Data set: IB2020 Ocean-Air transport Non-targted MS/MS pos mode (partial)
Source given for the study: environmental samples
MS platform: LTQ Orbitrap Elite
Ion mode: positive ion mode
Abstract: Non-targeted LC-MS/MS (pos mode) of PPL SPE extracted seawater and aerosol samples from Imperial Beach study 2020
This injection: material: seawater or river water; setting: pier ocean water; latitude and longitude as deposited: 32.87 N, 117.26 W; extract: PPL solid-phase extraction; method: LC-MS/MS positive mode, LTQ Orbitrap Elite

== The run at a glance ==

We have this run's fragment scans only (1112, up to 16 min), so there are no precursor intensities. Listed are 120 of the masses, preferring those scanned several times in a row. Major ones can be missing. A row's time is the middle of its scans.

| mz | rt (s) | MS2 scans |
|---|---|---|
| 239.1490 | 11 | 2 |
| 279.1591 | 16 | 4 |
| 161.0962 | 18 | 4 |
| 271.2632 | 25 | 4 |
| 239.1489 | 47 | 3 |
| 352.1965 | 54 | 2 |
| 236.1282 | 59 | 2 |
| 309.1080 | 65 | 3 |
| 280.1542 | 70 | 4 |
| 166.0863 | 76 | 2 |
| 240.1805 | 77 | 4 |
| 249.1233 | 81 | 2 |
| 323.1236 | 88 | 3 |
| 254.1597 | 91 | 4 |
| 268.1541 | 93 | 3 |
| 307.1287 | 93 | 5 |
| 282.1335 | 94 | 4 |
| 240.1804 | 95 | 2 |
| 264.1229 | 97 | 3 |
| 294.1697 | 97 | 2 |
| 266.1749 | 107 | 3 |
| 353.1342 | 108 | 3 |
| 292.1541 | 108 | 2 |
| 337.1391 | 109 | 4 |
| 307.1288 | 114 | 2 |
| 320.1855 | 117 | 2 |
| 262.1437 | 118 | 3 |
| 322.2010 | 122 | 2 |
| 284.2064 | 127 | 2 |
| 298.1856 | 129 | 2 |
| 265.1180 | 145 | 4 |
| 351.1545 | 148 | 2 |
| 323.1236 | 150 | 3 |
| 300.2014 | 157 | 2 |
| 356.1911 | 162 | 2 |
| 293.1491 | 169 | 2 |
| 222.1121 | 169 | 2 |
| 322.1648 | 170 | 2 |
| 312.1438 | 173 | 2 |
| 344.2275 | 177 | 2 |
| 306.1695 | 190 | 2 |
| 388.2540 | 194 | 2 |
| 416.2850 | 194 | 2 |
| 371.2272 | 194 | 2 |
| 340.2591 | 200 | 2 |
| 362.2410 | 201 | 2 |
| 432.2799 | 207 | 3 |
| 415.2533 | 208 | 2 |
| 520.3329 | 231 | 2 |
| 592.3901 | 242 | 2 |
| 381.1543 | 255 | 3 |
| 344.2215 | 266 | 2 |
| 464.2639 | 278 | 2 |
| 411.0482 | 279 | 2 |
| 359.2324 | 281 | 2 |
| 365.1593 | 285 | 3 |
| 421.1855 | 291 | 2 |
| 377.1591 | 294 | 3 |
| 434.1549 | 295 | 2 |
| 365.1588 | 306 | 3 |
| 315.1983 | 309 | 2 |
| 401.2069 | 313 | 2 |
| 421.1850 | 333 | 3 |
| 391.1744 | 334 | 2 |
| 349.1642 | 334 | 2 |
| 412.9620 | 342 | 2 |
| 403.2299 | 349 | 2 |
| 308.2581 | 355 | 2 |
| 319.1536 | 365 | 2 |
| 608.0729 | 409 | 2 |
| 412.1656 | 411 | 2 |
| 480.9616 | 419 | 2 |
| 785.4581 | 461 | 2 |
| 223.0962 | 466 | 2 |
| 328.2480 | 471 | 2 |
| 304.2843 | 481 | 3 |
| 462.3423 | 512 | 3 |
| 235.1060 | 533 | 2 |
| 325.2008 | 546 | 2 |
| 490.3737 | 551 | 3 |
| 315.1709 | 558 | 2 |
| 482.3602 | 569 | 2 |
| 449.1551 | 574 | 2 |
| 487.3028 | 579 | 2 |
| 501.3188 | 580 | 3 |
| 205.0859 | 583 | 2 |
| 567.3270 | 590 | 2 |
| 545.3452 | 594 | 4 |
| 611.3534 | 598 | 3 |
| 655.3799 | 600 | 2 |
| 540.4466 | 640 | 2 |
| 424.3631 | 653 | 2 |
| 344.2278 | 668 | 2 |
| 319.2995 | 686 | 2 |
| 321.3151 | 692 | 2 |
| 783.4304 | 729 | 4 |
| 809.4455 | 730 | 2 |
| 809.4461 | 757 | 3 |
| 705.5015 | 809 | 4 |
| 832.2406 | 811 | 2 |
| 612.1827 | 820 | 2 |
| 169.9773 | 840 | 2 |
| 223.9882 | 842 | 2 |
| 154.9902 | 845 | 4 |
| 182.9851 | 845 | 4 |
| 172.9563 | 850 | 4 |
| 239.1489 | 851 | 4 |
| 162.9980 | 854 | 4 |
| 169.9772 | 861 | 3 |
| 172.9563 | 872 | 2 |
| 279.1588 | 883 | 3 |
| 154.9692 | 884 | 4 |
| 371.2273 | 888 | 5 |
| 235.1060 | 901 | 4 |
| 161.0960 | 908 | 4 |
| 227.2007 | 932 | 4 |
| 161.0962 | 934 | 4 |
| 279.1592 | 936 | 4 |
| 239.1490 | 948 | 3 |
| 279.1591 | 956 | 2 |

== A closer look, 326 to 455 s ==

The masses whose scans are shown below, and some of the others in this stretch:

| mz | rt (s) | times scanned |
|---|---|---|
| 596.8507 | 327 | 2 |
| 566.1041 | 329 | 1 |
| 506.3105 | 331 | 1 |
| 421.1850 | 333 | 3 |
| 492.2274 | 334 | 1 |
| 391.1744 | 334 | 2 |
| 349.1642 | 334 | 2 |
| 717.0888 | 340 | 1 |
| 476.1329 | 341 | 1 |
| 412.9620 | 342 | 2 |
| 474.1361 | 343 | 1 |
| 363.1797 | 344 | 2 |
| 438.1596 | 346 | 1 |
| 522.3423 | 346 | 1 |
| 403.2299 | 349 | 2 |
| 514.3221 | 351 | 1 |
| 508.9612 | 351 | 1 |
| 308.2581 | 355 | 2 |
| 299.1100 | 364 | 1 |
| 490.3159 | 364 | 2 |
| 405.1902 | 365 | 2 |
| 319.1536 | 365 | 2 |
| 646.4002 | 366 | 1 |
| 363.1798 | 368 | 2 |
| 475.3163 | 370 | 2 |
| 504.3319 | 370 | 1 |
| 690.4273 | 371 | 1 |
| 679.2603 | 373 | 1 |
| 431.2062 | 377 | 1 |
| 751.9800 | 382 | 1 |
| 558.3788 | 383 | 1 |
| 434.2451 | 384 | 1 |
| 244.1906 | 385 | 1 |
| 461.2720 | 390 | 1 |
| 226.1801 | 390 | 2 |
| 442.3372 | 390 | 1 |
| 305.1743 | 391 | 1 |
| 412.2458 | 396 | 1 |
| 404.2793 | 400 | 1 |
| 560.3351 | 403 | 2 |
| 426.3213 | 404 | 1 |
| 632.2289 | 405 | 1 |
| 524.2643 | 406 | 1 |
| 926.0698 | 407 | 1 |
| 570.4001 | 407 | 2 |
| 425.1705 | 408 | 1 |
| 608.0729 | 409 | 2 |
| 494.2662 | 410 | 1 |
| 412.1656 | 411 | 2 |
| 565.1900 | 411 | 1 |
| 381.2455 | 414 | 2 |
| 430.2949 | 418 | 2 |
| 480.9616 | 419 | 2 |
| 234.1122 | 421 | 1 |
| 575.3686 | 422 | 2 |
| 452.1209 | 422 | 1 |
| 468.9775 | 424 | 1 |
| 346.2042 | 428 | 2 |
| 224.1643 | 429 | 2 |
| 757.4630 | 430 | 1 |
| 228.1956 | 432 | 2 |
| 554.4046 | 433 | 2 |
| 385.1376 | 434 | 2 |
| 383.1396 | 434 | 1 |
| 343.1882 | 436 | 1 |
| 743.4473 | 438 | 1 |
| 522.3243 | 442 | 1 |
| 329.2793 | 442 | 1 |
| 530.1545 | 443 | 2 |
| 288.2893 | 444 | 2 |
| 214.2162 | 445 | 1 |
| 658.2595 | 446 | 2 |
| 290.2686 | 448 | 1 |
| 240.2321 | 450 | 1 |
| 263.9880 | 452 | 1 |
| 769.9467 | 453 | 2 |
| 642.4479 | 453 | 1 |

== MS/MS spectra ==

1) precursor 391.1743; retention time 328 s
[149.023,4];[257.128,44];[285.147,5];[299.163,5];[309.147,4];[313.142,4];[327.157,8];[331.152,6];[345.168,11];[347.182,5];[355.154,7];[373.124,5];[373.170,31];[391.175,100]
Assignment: Likely formula C21H26O7 ([M+H]+, ion C21H27O7+).

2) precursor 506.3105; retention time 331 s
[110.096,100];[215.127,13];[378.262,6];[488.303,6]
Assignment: Tentative composition C28H44NO7+.
Possible structures for C28H43NO7 [M+H]+ (probability):
- CC(=O)OC(C)C=CC(=O)NC1CC(C)C(CC=C(C)C=CC2OC(C)(C)CC3(CO3)C2O)OC1C (13%)
- none of these (87%)
Peaks:
- 378.262 C22H36NO4+ (C6H8O3 lost)
- 215.127 C11H19O4+
- 110.096 C7H12N+

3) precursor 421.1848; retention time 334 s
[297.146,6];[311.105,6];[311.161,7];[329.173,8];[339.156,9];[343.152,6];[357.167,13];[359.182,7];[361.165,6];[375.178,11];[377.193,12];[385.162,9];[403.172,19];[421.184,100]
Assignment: Likely formula C22H28O8 ([M+H]+, ion C22H29O8+).
Peaks:
- 421.184 C22H29O8+ (precursor)
- 403.172 C22H27O7+ (H2O lost)
- 385.162 C22H25O6+ (2 H2O lost)
- 377.193 C21H29O6+ (CO2 lost)
- 375.178 C21H27O6+ (CH2O2 lost)
- 357.167 C21H25O5+ (CH2O2 + H2O lost)
- 343.152 C20H23O5+ (C2H6O3 lost)
- 339.156 C21H23O4+
- 329.173 C20H25O4+ (C2H4O4 lost)
- 297.146 C19H21O3+ (C3H8O5 lost)

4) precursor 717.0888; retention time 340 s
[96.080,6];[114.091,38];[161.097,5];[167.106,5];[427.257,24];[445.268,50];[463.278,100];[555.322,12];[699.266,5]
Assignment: Fragments with one fitting formula: 167.106 C10H15O2+, 114.091 C6H12NO+, 96.080 C6H10N+.

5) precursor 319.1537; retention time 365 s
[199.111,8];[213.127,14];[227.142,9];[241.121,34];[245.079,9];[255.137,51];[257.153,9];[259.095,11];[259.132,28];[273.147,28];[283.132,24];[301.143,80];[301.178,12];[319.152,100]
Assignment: Ion formula C18H23O5+; adduct and structure open.
Peaks:
- 319.152 C18H23O5+ (precursor)
- 301.143 C18H21O4+ (H2O lost)
- 283.132 C18H19O3+ (2 H2O lost)
- 273.147 C17H21O3+ (CH2O2 lost)
- 259.132 C16H19O3+ (C2H4O2 lost)
- 259.095 C15H15O4+ (C3H8O lost)
- 257.153 C17H21O2+ (CH2O3 lost)
- 255.137 C17H19O2+ (CH2O2 + H2O lost)
- 245.079 C14H13O4+ (C4H10O lost)
- 241.121 C16H17O2+ (C2H6O3 lost)
- 227.142 C16H19O+ (C2H4O4 lost)
- 213.127 C15H17O+ (C3H6O4 lost)
- 199.111 C14H15O+ (C4H8O4 lost)

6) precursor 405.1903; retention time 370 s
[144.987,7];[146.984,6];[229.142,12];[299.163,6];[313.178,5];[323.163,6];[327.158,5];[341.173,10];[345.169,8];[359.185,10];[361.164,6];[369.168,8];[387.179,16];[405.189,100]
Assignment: Likely formula C22H28O7 ([M+H]+, ion C22H29O7+).
Peaks:
- 405.189 C22H29O7+ (precursor)
- 387.179 C22H27O6+ (H2O lost)
- 369.168 C22H25O5+ (2 H2O lost)
- 361.164 C20H25O6+ (C2H4O lost)
- 359.185 C21H27O5+ (CH2O2 lost)
- 345.169 C20H25O5+ (C2H4O2 lost)
- 341.173 C21H25O4+ (CH2O2 + H2O lost)
- 327.158 C20H23O4+ (C2H6O3 lost)
- 323.163 C21H23O3+
- 313.178 C20H25O3+ (C2H4O4 lost)
- 299.163 C19H23O3+ (C3H6O4 lost)
- 229.142 C12H21O4+ (C10H8O3 lost)

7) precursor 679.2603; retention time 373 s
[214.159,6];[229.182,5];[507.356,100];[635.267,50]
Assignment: Tentative composition C37H40N2NaO9+. This ion alone may not settle the call. Some main peaks are unassigned, so the spectrum may be mixed.

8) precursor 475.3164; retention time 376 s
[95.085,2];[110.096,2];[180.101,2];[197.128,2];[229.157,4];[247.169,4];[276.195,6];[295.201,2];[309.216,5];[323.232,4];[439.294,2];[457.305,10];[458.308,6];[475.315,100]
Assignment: Ion formula C27H43N2O5+; adduct and structure open.
Peaks:
- 475.315 C27H43N2O5+ (precursor)
- 457.305 C27H41N2O4+ (H2O lost)
- 439.294 C27H39N2O3+ (2 H2O lost)
- 323.232 C18H31N2O3+ (C9H12O2 lost)
- 309.216 C17H29N2O3+ (C10H14O2 lost)
- 295.201 C16H27N2O3+ (C11H16O2 lost)
- 276.195 C17H26NO2+ (C10H17NO3 lost)
- 247.169 C16H23O2+
- 229.157 C16H21O+
- 197.128 C10H17N2O2+
- 180.101 C10H14NO2+
- 110.096 C7H12N+
- 95.085 C7H11+

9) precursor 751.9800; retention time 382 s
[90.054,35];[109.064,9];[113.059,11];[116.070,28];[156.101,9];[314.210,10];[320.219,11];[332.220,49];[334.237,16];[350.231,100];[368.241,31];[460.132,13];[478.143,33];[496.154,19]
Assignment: Fragments with one fitting formula: 156.101 C8H14NO2+, 116.070 C5H10NO2+, 113.059 C6H9O2+, 109.064 C7H9O+, 90.054 C3H8NO2+.

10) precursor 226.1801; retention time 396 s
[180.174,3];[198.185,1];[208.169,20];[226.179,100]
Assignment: Ion formula C13H24NO2+; adduct and structure open.
Peaks:
- 226.179 C13H24NO2+ (precursor)
- 208.169 C13H22NO+ (H2O lost)
- 198.185 C12H24NO+ (CO lost)
- 180.174 C12H22N+ (CH2O2 lost)

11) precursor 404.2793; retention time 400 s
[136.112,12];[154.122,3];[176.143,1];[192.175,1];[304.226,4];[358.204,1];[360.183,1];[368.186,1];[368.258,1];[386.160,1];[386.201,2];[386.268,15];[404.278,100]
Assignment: Ion formula C24H38NO4+; adduct and structure open.
Peaks:
- 404.278 C24H38NO4+ (precursor)
- 386.268 C24H36NO3+ (H2O lost)
- 368.258 C24H34NO2+ (2 H2O lost)
- 304.226 C19H30NO2+ (C5H8O2 lost)
- 192.175 C13H22N+
- 176.143 C12H18N+
- 154.122 C9H16NO+
- 136.112 C9H14N+

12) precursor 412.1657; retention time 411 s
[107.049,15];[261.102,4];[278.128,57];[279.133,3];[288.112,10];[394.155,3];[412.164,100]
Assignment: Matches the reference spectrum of Coelenteramide. Formula C25H21N3O3, ion [M+H]+, structure O=C(Cc1ccc(O)cc1)Nc1ncc(-c2ccc(O)cc2)nc1Cc1ccccc1. (Benzene and substituted derivatives).
Peaks:
- 412.164 C25H22N3O3+ (precursor)
- 288.112 C18H14N3O+ (C7H8O2 lost)
- 278.128 C17H16N3O+ (piece *Nc1ncc(-c2ccc(O)cc2)nc1Cc1ccccc1)
- 261.102 C17H13N2O+ (piece *c1ncc(-c2ccc(O)cc2)nc1Cc1ccccc1)
- 107.049 C7H7O+ hydroxybenzyl

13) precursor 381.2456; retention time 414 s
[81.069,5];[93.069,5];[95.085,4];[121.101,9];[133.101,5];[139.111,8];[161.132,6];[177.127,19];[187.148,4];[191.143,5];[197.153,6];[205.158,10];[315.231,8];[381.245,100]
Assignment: Formula only (level 4): ion C22H37O3S+; adduct uncertain.
Peaks:
- 381.245 C22H37O3S+ (precursor)
- 315.231 C21H31O2+
- 205.158 C14H21O+ (C8H16O2S lost)
- 197.153 C12H21O2+ (C10H16OS lost)
- 191.143 C13H19O+ (C9H18O2S lost)
- 187.148 C14H19+ (C8H18O3S lost)
- 177.127 C12H17O+
- 161.132 C12H17+
- 139.111 C9H15O+
- 133.101 C10H13+
- 121.101 C9H13+
- 95.085 C7H11+
- 93.069 C7H9+
- 81.069 C6H9+

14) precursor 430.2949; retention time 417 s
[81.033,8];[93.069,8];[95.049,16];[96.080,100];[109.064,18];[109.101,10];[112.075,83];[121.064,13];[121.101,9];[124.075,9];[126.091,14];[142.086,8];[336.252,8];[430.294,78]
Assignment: Ion formula C26H40NO4+; adduct and structure open.
Peaks:
- 430.294 C26H40NO4+ (precursor)
- 336.252 C20H34NO3+ (C6H6O lost)
- 142.086 C7H12NO2+
- 126.091 C7H12NO+
- 124.075 C7H10NO+
- 121.101 C9H13+
- 121.064 C8H9O+
- 112.075 C6H10NO+
- 109.101 C8H13+
- 109.064 C7H9O+
- 96.080 C6H10N+
- 95.049 C6H7O+
- 93.069 C7H9+
- 81.033 C5H5O+

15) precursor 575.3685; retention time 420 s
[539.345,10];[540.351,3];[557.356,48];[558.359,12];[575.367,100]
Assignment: Tentative composition C32H51N2O7+.
Peaks:
- 575.367 C32H51N2O7+ (precursor)
- 557.356 C32H49N2O6+ (H2O lost)
- 539.345 C32H47N2O5+ (2 H2O lost)

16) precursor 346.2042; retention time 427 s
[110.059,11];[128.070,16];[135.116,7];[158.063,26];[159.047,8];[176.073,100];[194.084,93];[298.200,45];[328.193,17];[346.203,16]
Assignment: Tentative composition C17H32NO4S+.
Peaks:
- 346.203 C17H32NO4S+ (precursor)
- 328.193 C17H30NO3S+ (H2O lost)
- 298.200 C16H28NO4+ (CH4S lost)
- 194.084 C7H16NO3S+ (C10H16O lost)
- 176.073 C7H14NO2S+ (C10H18O2 lost)
- 159.047 C7H11O2S+ (C10H21NO2 lost)
- 158.063 C7H12NOS+ (C10H20O3 lost)
- 135.116 C10H15+
- 128.070 C6H10NO2+
- 110.059 C6H8NO+

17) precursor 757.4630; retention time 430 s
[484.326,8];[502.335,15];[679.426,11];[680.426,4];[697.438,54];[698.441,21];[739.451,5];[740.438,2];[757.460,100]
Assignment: Tentative composition C42H65N2O10+. This scan alone may not settle the call.
Peaks:
- 757.460 C42H65N2O10+ (precursor)
- 739.451 C42H63N2O9+ (H2O lost)
- 697.438 C40H61N2O8+ (C2H4O2 lost)
- 679.426 C37H61NO10+•
- 502.335 C26H48NO8+
- 484.326 C26H46NO7+

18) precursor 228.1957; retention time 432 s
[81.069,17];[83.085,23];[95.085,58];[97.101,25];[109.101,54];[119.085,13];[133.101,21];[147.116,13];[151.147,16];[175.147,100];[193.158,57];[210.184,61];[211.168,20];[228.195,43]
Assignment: Ion formula C13H26NO2+; adduct and structure open. Likely class: Fatty Acyls.
Peaks:
- 228.195 C13H26NO2+ (precursor)
- 211.168 C13H23O2+ (NH3 lost)
- 210.184 C13H24NO+ (H2O lost)
- 193.158 C13H21O+ (H2O + NH3 lost)
- 175.147 C13H19+ (2 H2O + NH3 lost)
- 151.147 C11H19+ (C2H7NO2 lost)
- 147.116 C11H15+
- 133.101 C10H13+
- 119.085 C9H11+
- 109.101 C8H13+ (C5H13NO2 lost)
- 97.101 C7H13+ (C6H13NO2 lost)
- 95.085 C7H11+ (C6H15NO2 lost)
- 83.085 C6H11+ (C7H15NO2 lost)
- 81.069 C6H9+ (C7H17NO2 lost)

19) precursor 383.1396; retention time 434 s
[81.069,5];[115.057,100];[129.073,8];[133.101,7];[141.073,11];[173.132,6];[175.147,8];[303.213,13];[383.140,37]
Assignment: Fragments with one fitting formula: 173.132 C13H17+, 133.101 C10H13+.

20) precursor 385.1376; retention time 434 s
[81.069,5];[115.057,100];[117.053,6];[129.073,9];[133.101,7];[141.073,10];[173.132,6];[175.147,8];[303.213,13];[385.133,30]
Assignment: Fragments with one fitting formula: 173.132 C13H17+, 133.101 C10H13+.

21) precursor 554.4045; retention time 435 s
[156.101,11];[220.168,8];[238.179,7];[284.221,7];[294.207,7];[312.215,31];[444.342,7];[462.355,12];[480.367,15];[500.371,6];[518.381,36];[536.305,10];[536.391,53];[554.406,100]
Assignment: Likely formula C31H55NO7 ([M+H]+, ion C31H56NO7+).
Peaks:
- 554.406 C31H56NO7+ (precursor)
- 536.391 C31H54NO6+ (H2O lost)
- 518.381 C31H52NO5+ (2 H2O lost)
- 500.371 C31H50NO4+ (3 H2O lost)
- 480.367 C28H50NO5+ (C3H6O2 lost)
- 462.355 C28H48NO4+ (C3H8O3 lost)
- 312.215 C17H30NO4+
- 284.221 C16H30NO3+
- 238.179 C14H24NO2+
- 220.168 C14H22NO+
- 156.101 C8H14NO2+

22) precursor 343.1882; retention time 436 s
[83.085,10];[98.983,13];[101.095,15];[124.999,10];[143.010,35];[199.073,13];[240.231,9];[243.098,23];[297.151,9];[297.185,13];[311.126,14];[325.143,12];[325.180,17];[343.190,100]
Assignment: Fragments with one fitting formula: 101.095 C6H13O+, 83.085 C6H11+.

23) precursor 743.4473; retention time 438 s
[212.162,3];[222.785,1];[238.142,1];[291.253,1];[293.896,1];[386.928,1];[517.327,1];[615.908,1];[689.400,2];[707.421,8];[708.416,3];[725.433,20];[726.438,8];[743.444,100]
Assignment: Tentative composition C41H63N2O10+.
Peaks:
- 743.444 C41H63N2O10+ (precursor)
- 725.433 C41H61N2O9+ (H2O lost)
- 707.421 C41H59N2O8+ (2 H2O lost)
- 517.327 C29H45N2O6+
- 238.142 C13H20NO3+

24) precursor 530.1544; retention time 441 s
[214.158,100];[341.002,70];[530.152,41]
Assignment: Formula C21H20FN9O7 ([M+H]+), rings plus double bonds: 16. No structure assigned.

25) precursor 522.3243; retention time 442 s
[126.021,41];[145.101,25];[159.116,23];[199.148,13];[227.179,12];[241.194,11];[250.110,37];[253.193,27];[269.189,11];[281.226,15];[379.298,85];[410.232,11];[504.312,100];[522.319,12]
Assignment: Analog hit: Taurocholic acid | CC(CCC(=O)NCCS(=O)(=O)O)C1CCC2C3C(O)CC4CC(O)CCC4(C)C3CC(O)C12C | [M+H-2H2O]+ | delta +42.0470 | +C3H6. (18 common, 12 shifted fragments) That gives C29H48NO5S+. The link is tentative.
Peaks:
- 522.319 C29H48NO5S+ (precursor)
- 504.312 C29H46NO4S+ (H2O lost)
- 379.298 C27H39O+
- 281.226 C21H29+
- 269.189 C19H25O+
- 253.193 C19H25+
- 250.110 C10H20NO4S+
- 241.194 C18H25+
- 227.179 C17H23+
- 199.148 C15H19+
- 159.116 C12H15+
- 145.101 C11H13+
- 126.021 C2H8NO3S+

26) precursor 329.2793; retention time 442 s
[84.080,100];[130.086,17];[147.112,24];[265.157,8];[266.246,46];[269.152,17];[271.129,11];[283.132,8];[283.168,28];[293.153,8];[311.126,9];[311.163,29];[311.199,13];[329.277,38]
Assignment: Tentatively Lys-C12:0, CCCCCCCCCCCC(=O)NC(CCCCN)C(=O)O or a related isomer (C18H36N2O3, [M+H]+). Likely class: Carboxylic acids and derivatives.
Peaks:
- 329.277 C18H37N2O3+ (precursor)
- 266.246 C17H32NO+ (CH5NO2 lost)
- 147.112 C6H15N2O2+ (C12H22O lost)
- 130.086 C6H12NO2+ (C12H25NO lost)
- 84.080 C5H10N+

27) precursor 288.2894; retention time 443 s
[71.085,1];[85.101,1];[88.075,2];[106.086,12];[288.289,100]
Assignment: Ion formula C17H38NO2+; adduct and structure open.
Peaks:
- 288.289 C17H38NO2+ (precursor)
- 85.101 C6H13+
- 71.085 C5H11+

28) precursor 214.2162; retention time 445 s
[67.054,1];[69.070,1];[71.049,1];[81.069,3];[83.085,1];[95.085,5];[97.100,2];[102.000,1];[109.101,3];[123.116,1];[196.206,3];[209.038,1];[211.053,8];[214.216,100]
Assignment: Likely formula C13H27NO ([M+H]+, ion C13H28NO+).
Peaks:
- 214.216 C13H28NO+ (precursor)
- 196.206 C13H26N+ (H2O lost)
- 109.101 C8H13+
- 97.100 C7H13+ (C6H15NO lost)
- 95.085 C7H11+
- 83.085 C6H11+ (C7H17NO lost)
- 81.069 C6H9+
- 71.049 C4H7O+ (C9H21N lost)
- 69.070 C5H9+ (C8H19NO lost)
- 67.054 C5H7+

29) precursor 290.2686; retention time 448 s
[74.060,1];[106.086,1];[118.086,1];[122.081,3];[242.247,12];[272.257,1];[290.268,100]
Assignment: Tentatively N,N-bis(2-hydroxyethyl)dodecan-1-amine oxide, CCCCCCCCCCCC[N+]([O-])(CCO)CCO or a related isomer (C16H35NO3, [M+H]+). Likely class: Organonitrogen compounds.
Peaks:
- 290.268 C16H36NO3+ (precursor)
- 272.257 C16H34NO2+ (H2O lost)
- 242.247 C15H32NO+ (CH4O2 lost)
- 122.081 C4H12NO3+ (C12H24 lost)
- 118.086 C5H12NO2+ (C11H24O lost)
- 106.086 C4H12NO2+ (C12H24O lost)
- 74.060 C3H8NO+

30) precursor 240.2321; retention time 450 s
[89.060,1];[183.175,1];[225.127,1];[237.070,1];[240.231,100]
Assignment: Tentative composition C15H30NO+. This scan alone may not settle the call.

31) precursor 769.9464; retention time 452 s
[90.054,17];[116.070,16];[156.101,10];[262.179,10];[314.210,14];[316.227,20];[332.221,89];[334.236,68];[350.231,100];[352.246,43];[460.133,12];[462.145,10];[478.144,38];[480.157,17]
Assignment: Fragments with one fitting formula: 156.101 C8H14NO2+, 116.070 C5H10NO2+, 90.054 C3H8NO2+.

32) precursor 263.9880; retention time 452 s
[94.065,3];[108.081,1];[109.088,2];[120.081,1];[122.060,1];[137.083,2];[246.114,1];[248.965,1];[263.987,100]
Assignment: Unknown.

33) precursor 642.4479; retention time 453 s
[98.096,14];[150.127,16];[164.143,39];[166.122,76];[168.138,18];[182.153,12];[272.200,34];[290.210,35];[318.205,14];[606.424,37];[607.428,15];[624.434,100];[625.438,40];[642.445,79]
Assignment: Likely formula C37H59N3O6 ([M+H]+, ion C37H60N3O6+).
Peaks:
- 642.445 C37H60N3O6+ (precursor)
- 624.434 C37H58N3O5+ (H2O lost)
- 606.424 C37H56N3O4+ (2 H2O lost)
- 318.205 C19H28NO3+
- 290.210 C18H28NO2+
- 272.200 C18H26NO+
- 182.153 C11H20NO+
- 168.138 C10H18NO+
- 166.122 C10H16NO+
- 164.143 C11H18N+
- 150.127 C10H16N+
- 98.096 C6H12N+

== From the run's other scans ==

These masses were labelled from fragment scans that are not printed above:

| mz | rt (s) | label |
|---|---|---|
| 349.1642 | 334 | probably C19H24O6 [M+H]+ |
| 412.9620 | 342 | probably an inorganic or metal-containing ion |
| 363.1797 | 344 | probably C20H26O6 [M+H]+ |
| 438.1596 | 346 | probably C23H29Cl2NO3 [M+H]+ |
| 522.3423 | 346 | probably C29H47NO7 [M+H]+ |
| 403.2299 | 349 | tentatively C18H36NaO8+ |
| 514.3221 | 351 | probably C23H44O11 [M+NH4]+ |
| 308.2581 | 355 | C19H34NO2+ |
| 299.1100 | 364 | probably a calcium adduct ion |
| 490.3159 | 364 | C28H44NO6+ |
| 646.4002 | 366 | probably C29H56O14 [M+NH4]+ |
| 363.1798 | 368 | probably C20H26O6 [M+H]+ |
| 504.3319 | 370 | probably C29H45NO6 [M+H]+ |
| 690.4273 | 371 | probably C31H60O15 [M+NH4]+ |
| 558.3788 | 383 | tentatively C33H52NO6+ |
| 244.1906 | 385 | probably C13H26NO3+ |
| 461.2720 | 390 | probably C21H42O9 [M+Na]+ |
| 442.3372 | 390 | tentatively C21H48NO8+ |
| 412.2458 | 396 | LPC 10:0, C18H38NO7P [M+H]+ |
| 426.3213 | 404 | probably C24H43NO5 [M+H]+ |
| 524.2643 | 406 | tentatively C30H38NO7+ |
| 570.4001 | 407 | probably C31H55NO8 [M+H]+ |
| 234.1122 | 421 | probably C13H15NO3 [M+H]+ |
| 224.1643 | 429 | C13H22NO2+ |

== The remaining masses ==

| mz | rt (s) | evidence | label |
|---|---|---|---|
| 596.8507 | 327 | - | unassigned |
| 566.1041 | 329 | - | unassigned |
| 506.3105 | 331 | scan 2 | tentatively C28H44NO7+ |
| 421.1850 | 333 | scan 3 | probably C22H28O8 [M+H]+ |
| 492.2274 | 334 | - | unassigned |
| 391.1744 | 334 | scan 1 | probably C21H26O7 [M+H]+ |
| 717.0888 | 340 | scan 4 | unassigned |
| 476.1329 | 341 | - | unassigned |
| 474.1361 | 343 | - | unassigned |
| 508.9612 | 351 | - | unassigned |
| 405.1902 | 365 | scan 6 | probably C22H28O7 [M+H]+ |
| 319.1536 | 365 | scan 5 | C18H23O5+ |
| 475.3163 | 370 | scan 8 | C27H43N2O5+ |
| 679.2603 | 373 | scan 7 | tentatively C37H40N2NaO9+ (the spectrum may be mixed) |
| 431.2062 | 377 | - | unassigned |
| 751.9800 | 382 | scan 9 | unassigned |
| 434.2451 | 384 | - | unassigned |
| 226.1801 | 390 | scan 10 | C13H24NO2+ |
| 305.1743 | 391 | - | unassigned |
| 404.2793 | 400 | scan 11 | C24H38NO4+ |
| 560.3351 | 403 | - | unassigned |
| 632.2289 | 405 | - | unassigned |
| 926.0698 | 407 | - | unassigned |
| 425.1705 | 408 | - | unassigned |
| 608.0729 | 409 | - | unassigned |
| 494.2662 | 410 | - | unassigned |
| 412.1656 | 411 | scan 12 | putatively Coelenteramide, C25H21N3O3 [M+H]+ |
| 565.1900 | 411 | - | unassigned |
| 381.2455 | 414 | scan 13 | C22H37O3S+ |
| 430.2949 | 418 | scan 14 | C26H40NO4+ |
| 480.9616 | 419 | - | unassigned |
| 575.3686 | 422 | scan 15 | tentatively C32H51N2O7+ |
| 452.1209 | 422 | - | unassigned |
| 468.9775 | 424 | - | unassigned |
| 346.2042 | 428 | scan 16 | tentatively C17H32NO4S+ |
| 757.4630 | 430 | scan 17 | tentatively C42H65N2O10+ |
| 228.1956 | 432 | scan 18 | C13H26NO2+ |
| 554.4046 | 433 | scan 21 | probably C31H55NO7 [M+H]+ |
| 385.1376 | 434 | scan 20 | unassigned |
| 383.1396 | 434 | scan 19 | unassigned |
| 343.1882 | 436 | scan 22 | unassigned |
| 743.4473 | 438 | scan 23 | tentatively C41H63N2O10+ |
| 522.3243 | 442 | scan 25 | C29H48NO5S+ |
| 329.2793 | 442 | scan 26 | tentatively Lys-C12:0 or an isomer, C18H36N2O3 [M+H]+ |
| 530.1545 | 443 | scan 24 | probably C21H20FN9O7 [M+H]+ |
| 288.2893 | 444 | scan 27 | C17H38NO2+ |
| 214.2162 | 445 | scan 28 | probably C13H27NO [M+H]+ |
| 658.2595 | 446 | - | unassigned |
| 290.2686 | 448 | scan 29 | tentatively N,N-bis(2-hydroxyethyl)dodecan-1-amine oxide or an isomer, C16H35NO3 [M+H]+, usually a lab contaminant |
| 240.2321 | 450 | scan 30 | tentatively C15H30NO+ |
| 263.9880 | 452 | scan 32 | unassigned |
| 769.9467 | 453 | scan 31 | unassigned |
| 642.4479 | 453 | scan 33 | probably C37H59N3O6 [M+H]+ |